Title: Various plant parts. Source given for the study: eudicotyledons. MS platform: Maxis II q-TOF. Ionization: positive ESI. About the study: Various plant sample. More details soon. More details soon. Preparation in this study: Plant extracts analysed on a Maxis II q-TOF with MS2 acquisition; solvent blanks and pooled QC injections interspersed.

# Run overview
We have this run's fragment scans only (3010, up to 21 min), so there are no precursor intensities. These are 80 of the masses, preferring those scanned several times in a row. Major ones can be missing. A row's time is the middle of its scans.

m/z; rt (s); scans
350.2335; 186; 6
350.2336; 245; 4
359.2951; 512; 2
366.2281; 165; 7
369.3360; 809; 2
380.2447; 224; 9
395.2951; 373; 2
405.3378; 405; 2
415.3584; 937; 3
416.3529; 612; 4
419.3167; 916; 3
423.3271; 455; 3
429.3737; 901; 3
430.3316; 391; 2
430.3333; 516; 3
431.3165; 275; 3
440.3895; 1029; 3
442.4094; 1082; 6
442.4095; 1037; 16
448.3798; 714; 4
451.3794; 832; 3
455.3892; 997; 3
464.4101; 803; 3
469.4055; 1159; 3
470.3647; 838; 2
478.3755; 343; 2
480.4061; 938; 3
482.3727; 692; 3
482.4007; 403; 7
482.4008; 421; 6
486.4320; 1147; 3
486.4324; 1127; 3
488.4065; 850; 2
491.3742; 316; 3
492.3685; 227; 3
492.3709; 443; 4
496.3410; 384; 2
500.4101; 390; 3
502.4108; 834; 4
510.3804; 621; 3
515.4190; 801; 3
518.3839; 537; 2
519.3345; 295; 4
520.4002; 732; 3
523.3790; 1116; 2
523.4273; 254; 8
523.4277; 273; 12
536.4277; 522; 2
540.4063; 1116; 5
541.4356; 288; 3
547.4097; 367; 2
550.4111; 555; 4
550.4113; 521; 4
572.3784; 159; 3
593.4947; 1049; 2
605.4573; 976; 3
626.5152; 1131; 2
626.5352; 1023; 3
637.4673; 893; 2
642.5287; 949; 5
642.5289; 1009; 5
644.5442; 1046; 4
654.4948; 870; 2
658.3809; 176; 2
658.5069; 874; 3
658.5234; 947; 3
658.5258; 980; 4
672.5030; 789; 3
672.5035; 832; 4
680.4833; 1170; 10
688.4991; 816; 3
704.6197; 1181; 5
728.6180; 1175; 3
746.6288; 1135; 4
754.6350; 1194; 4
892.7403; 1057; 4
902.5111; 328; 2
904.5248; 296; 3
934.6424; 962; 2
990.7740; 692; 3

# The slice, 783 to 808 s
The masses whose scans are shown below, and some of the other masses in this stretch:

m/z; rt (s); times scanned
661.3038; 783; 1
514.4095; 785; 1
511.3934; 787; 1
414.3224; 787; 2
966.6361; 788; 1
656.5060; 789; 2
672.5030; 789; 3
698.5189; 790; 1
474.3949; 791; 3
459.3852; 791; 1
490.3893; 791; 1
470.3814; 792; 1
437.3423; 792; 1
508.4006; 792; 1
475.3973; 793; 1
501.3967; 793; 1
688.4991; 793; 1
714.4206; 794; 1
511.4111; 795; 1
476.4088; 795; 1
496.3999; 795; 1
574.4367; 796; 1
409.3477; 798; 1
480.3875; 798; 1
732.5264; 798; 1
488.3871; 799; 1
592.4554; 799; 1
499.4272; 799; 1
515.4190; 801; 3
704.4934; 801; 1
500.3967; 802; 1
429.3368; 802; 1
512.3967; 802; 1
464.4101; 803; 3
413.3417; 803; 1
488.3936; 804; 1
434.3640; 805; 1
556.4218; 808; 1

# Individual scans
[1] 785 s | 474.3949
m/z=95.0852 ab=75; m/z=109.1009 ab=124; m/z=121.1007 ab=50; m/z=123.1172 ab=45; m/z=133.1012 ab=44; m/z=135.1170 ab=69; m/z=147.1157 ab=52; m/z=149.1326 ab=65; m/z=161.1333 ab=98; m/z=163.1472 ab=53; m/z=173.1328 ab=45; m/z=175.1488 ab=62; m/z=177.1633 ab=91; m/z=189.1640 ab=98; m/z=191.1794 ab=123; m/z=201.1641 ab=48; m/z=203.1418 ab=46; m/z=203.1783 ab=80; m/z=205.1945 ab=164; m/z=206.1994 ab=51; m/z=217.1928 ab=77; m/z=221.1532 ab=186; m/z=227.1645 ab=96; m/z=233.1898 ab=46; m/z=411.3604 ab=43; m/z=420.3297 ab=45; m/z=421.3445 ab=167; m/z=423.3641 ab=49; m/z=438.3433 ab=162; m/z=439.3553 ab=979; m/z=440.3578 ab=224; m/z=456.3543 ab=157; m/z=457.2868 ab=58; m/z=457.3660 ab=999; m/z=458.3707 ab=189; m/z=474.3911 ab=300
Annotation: Composition C30H52NO3+; not identified further.
Peak formulas, by exact mass:
- 474.3911 C30H52NO3+ (precursor)
- 457.3660 C30H49O3+
- 439.3553 C30H47O2+
- 421.3445 C30H45O+
- 411.3604 C29H47O+
- 233.1898 C16H25O+
- 227.1645 C13H23O3+
- 221.1532 C14H21O2+
- 205.1945 C15H25+
- 203.1783 C15H23+
- 201.1641 C15H21+
- 191.1794 C14H23+
- 189.1640 C14H21+
- 177.1633 C13H21+
- 173.1328 C13H17+
- 109.1009 C8H13+
- 95.0852 C7H11+

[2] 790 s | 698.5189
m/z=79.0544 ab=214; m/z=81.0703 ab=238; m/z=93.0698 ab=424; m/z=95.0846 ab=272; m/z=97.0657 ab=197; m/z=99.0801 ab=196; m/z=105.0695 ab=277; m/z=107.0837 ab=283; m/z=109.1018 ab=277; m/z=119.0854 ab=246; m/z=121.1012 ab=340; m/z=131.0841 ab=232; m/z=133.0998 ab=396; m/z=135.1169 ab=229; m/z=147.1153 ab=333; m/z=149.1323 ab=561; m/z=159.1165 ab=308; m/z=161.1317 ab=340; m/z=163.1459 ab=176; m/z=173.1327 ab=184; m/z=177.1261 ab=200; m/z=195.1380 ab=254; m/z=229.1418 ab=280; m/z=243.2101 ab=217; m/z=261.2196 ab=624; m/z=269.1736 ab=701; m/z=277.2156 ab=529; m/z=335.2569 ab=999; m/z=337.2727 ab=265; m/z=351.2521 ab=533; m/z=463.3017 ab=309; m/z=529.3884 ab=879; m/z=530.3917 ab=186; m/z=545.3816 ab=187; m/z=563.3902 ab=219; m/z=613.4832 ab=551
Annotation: Fragments with one fitting formula: 173.1327 C13H17+, 159.1165 C12H15+, 119.0854 C9H11+, 109.1018 C8H13+, 105.0695 C8H9+, 93.0698 C7H9+, 81.0703 C6H9+, 79.0544 C6H7+.

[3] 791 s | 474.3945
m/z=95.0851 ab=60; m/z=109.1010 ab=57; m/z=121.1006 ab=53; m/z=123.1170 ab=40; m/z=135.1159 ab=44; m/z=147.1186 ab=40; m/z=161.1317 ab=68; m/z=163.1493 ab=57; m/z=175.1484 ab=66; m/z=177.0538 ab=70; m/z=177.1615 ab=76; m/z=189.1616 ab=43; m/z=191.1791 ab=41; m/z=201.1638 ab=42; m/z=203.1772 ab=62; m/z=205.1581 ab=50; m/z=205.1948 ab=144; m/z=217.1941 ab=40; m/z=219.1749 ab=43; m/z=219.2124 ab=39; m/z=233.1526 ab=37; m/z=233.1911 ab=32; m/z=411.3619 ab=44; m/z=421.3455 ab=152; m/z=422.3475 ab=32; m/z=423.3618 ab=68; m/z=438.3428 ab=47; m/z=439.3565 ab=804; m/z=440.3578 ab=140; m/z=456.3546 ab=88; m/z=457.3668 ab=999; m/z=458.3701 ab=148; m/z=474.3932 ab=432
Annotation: Composition C30H52NO3+; not identified further.
Peak formulas, by exact mass:
- 474.3932 C30H52NO3+ (precursor)
- 457.3668 C30H49O3+
- 439.3565 C30H47O2+
- 421.3455 C30H45O+
- 411.3619 C29H47O+
- 219.1749 C15H23O+
- 205.1948 C15H25+
- 205.1581 C14H21O+
- 201.1638 C15H21+
- 191.1791 C14H23+
- 177.0538 C10H9O3+
- 109.1010 C8H13+
- 95.0851 C7H11+

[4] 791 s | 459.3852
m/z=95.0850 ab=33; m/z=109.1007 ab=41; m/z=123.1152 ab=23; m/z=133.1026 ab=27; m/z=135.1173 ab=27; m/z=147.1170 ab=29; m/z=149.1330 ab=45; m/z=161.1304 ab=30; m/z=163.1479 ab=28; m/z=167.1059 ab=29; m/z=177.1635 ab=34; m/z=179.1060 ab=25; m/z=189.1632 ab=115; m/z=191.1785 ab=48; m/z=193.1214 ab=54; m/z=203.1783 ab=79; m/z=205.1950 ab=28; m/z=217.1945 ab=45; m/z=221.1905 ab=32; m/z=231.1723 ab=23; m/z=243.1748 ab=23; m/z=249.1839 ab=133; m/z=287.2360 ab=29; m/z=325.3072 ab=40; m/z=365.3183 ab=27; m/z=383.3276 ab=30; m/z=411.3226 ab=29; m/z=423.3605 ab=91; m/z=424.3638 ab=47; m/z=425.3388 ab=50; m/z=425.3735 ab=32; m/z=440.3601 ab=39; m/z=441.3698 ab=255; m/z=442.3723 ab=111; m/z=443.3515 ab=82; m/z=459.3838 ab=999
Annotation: Composition C30H51O3+; not identified further.
Peak formulas, by exact mass:
- 459.3838 C30H51O3+ (precursor)
- 443.3515 C29H47O3+
- 423.3605 C30H47O+
- 365.3183 C27H41+
- 287.2360 C20H31O+
- 249.1839 C16H25O2+
- 243.1748 C17H23O+
- 221.1905 C15H25O+
- 217.1945 C16H25+
- 205.1950 C15H25+
- 203.1783 C15H23+
- 193.1214 C12H17O2+
- 191.1785 C14H23+
- 189.1632 C14H21+
- 179.1060 C11H15O2+
- 177.1635 C13H21+
- 167.1059 C10H15O2+
- 109.1007 C8H13+
- 95.0850 C7H11+

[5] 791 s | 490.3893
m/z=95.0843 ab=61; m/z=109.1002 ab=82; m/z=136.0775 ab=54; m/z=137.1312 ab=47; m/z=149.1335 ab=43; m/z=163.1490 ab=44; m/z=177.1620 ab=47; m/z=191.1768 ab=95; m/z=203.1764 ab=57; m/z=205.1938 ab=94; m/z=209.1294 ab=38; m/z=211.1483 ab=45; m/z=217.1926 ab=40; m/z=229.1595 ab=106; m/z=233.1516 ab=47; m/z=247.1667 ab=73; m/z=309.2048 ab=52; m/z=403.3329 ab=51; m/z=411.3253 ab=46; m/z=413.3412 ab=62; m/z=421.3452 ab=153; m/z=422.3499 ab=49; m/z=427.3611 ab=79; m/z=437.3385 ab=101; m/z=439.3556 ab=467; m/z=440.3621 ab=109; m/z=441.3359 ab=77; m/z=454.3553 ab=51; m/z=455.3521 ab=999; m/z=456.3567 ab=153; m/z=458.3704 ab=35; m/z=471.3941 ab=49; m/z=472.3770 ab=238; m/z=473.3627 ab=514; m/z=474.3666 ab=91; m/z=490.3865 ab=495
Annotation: Composition C30H52NO4+; not identified further.
Peak formulas, by exact mass:
- 490.3865 C30H52NO4+ (precursor)
- 473.3627 C30H49O4+
- 472.3770 C30H50NO3+
- 455.3521 C30H47O3+
- 441.3359 C29H45O3+
- 413.3412 C28H45O2+
- 411.3253 C28H43O2+
- 309.2048 C18H29O4+
- 229.1595 C16H21O+
- 211.1483 C16H19+
- 109.1002 C8H13+

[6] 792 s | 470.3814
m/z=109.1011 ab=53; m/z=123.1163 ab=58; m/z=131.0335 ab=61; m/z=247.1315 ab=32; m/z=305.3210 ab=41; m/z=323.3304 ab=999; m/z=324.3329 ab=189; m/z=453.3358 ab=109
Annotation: Fragments with one fitting formula: 109.1011 C8H13+.

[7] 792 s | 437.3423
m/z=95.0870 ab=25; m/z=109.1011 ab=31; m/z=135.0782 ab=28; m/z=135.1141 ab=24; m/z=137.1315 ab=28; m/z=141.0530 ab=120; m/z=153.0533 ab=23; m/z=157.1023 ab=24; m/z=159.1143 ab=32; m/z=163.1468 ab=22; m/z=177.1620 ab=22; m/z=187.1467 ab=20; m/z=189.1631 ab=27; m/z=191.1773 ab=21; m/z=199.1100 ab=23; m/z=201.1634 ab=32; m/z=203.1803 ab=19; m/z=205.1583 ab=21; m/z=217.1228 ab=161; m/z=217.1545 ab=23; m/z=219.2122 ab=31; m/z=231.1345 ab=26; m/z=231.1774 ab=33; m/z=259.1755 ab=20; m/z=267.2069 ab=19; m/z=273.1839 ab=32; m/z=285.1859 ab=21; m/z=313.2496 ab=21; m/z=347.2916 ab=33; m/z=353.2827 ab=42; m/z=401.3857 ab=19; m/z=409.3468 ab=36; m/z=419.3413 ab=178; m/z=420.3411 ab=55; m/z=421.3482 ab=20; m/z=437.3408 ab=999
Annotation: Tentative composition C30H45O2+. A better scan would help confirm this.

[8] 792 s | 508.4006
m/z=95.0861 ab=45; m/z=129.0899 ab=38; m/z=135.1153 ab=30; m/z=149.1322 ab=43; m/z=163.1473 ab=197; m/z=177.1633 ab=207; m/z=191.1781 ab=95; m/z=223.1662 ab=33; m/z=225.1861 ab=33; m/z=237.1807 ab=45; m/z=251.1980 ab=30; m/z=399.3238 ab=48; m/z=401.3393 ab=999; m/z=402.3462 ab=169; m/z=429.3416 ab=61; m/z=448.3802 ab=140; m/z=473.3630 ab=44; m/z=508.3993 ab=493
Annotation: Tentative composition C30H54NO5+.
Peak formulas, by exact mass:
- 508.3993 C30H54NO5+ (precursor)
- 473.3630 C30H49O4+
- 448.3802 C28H50NO3+
- 401.3393 C27H45O2+
- 399.3238 C27H43O2+
- 177.1633 C13H21+
- 95.0861 C7H11+

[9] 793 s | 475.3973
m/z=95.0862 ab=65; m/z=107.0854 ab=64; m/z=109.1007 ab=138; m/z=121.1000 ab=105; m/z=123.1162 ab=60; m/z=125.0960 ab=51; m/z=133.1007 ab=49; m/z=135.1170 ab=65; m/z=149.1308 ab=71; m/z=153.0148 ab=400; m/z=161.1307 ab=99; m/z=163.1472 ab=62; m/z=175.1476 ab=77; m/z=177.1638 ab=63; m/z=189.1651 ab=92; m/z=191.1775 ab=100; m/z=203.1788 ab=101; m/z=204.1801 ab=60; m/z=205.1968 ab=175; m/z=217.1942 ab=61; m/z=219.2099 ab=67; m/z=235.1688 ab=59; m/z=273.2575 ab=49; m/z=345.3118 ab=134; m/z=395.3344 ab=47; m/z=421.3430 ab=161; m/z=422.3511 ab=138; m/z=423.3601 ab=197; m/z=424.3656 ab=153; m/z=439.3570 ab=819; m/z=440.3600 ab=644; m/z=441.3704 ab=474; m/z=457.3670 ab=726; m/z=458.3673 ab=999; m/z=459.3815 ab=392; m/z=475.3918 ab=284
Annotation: Composition C30H52NO3+; not identified further. What was isolated is the M+1 isotope of that ion.

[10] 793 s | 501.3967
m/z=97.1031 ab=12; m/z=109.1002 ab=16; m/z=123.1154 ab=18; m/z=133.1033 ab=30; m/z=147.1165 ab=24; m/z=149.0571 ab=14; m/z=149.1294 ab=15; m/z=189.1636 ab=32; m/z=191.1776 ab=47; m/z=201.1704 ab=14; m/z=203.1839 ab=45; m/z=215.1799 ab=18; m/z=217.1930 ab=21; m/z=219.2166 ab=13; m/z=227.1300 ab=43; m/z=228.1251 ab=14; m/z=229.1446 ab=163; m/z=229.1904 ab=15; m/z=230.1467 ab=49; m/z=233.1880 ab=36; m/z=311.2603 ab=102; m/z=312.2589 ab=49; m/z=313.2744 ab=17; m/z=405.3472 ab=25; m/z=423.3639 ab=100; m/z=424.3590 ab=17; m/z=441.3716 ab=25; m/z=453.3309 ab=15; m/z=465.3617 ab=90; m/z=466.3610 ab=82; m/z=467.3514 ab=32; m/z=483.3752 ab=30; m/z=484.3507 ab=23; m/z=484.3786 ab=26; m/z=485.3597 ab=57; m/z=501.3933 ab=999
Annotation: Tentative composition C32H53O4+. A better scan would help confirm this.

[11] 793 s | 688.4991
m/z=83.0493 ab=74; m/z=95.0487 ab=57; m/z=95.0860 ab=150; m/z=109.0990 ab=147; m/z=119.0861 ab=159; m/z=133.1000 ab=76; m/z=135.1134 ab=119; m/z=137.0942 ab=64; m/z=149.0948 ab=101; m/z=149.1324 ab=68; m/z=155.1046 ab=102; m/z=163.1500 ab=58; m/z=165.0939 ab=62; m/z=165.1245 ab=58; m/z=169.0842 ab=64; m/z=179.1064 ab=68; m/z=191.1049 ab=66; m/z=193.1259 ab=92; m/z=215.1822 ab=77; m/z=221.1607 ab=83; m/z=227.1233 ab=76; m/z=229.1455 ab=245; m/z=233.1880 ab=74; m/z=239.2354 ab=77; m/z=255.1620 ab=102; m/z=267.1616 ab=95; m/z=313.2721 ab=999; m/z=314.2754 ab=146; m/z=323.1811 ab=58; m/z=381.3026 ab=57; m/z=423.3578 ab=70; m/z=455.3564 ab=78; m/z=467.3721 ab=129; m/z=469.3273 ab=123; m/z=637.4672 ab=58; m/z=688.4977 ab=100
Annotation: Tentative composition C37H70NO10+. A better scan would help confirm this.
Peak formulas, by exact mass:
- 688.4977 C37H70NO10+ (precursor)
- 467.3721 C28H51O5+
- 323.1811 C25H23+
- 313.2721 C19H37O3+
- 255.1620 C17H21NO+•
- 229.1455 C15H19NO+•
- 179.1064 C11H15O2+
- 119.0861 C9H11+
- 95.0860 C7H11+
- 95.0487 C6H7O+
- 83.0493 C5H7O+

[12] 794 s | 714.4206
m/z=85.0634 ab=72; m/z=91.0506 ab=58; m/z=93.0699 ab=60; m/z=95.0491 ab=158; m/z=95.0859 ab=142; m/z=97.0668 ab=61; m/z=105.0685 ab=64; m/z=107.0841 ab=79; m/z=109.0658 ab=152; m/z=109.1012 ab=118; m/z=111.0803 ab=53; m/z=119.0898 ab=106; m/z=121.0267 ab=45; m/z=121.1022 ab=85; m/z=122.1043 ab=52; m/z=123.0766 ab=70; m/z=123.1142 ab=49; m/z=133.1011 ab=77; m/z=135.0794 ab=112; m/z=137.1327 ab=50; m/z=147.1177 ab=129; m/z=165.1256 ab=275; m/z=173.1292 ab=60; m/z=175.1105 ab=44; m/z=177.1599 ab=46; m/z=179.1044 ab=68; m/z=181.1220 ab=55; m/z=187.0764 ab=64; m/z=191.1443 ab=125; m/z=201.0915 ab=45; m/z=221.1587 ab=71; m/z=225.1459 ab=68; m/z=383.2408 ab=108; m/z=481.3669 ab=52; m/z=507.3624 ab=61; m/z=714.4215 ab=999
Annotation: Fragments with one fitting formula: 137.1327 C10H17+, 109.1012 C8H13+, 95.0859 C7H11+, 93.0699 C7H9+.

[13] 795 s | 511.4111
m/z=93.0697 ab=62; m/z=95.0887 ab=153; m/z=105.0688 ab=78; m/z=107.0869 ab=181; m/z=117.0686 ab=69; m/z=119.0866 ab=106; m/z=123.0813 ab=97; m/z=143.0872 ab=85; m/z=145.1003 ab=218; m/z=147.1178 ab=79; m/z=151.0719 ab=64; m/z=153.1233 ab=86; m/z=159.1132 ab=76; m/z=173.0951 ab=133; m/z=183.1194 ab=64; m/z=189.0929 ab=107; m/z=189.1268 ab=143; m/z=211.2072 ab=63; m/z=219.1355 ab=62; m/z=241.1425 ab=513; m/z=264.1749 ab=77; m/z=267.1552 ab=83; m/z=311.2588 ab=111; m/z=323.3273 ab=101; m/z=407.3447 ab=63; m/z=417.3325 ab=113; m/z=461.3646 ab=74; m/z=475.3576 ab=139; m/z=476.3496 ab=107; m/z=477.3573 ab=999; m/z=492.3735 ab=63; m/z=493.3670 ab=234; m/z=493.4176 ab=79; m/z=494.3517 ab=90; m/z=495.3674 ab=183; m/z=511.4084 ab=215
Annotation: Fragments with one fitting formula: 145.1003 C11H13+, 93.0697 C7H9+. Tentative formulas, best first: C29H55N2O5+ 0.09.

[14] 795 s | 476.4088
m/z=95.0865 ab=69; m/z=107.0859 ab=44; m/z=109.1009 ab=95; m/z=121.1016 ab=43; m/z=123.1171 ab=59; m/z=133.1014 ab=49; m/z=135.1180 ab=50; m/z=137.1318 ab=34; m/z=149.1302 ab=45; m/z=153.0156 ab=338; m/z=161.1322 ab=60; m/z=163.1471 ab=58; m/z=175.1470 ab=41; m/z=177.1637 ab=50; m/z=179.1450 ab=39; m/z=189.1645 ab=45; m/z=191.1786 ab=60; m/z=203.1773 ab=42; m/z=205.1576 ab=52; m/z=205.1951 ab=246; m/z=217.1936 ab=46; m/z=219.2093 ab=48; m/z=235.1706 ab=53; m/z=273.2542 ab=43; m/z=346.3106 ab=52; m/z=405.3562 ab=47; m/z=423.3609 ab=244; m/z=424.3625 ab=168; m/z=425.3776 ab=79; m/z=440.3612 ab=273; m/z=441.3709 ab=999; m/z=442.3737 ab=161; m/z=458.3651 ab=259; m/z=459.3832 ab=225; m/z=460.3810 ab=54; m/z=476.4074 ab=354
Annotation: Likely formula C30H50O3 ([M+NH4]+, ion C30H54NO3+).
Peak formulas, by exact mass:
- 476.4074 C30H54NO3+ (precursor)
- 460.3810 C29H50NO3+
- 459.3832 C30H51O3+
- 441.3709 C30H49O2+
- 423.3609 C30H47O+
- 346.3106 C23H40NO+
- 205.1951 C15H25+
- 205.1576 C14H21O+
- 191.1786 C14H23+
- 189.1645 C14H21+
- 177.1637 C13H21+
- 109.1009 C8H13+
- 107.0859 C8H11+
- 95.0865 C7H11+

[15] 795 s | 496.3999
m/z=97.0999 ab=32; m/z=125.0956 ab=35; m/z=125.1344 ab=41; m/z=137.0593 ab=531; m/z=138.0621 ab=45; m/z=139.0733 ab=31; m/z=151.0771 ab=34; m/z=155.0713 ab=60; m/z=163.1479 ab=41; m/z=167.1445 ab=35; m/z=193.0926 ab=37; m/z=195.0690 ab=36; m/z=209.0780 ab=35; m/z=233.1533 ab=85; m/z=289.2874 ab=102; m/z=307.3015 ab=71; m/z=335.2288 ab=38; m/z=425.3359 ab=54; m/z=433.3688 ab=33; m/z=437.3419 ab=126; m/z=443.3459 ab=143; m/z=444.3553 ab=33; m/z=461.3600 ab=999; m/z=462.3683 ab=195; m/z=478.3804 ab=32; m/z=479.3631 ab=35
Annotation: Tentative composition C29H54NO5+.
Peak formulas, by exact mass:
- 462.3683 C29H50O4+•
- 461.3600 C29H49O4+
- 289.2874 C21H37+
- 233.1533 C15H21O2+
- 137.0593 C8H9O2+

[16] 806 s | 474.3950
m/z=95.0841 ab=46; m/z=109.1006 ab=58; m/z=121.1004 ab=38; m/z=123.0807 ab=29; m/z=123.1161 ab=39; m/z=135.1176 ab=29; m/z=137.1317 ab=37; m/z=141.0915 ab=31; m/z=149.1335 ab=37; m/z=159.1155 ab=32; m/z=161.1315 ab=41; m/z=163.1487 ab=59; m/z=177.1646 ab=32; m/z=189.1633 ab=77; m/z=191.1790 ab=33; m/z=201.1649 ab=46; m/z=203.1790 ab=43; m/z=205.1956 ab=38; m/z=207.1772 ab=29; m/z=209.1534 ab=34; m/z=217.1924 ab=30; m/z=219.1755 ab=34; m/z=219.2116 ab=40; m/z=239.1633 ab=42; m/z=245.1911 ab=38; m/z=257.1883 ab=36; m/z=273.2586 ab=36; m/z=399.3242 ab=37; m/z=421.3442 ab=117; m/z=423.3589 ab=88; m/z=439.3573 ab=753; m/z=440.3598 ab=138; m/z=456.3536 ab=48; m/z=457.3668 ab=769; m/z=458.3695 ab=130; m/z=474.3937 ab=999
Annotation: Composition C30H52NO3+; not identified further.
Peak formulas, by exact mass:
- 474.3937 C30H52NO3+ (precursor)
- 457.3668 C30H49O3+
- 439.3573 C30H47O2+
- 421.3442 C30H45O+
- 399.3242 C27H43O2+
- 273.2586 C20H33+
- 245.1911 C17H25O+
- 239.1633 C14H23O3+
- 219.2116 C16H27+
- 209.1534 C13H21O2+
- 205.1956 C15H25+
- 203.1790 C15H23+
- 191.1790 C14H23+
- 189.1633 C14H21+
- 177.1646 C13H21+
- 141.0915 C8H13O2+
- 137.1317 C10H17+
- 109.1006 C8H13+

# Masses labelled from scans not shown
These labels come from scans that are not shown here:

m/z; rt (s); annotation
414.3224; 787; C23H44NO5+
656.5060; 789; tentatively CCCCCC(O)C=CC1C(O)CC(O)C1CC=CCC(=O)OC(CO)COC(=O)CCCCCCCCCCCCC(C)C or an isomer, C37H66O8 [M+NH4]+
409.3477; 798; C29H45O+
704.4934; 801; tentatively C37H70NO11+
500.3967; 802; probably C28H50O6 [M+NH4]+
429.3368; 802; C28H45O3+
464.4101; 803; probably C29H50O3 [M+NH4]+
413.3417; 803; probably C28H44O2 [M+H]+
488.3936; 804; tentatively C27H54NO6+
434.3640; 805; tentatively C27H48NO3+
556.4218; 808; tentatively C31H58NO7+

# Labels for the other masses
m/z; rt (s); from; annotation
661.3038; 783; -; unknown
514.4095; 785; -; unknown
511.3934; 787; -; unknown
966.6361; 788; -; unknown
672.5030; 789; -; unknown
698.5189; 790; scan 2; unknown
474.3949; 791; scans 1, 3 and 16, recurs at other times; C30H52NO3+ (perhaps background, or a peak's tail)
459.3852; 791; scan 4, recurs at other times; C30H51O3+ (perhaps background, or a peak's tail)
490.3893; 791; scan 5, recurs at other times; C30H52NO4+ (perhaps background, or a peak's tail)
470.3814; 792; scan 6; unknown
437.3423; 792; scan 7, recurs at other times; tentatively C30H45O2+ (perhaps background, or a peak's tail)
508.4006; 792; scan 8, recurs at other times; tentatively C30H54NO5+ (perhaps background, or a peak's tail)
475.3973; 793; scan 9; perhaps an isotope peak of C30H52NO3+
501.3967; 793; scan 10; tentatively C32H53O4+
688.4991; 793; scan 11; tentatively C37H70NO10+
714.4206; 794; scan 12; unknown
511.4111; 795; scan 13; unknown
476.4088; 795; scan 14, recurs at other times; probably C30H50O3 [M+NH4]+ (perhaps background, or a peak's tail)
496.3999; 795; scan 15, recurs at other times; tentatively C29H54NO5+ (perhaps background, or a peak's tail)
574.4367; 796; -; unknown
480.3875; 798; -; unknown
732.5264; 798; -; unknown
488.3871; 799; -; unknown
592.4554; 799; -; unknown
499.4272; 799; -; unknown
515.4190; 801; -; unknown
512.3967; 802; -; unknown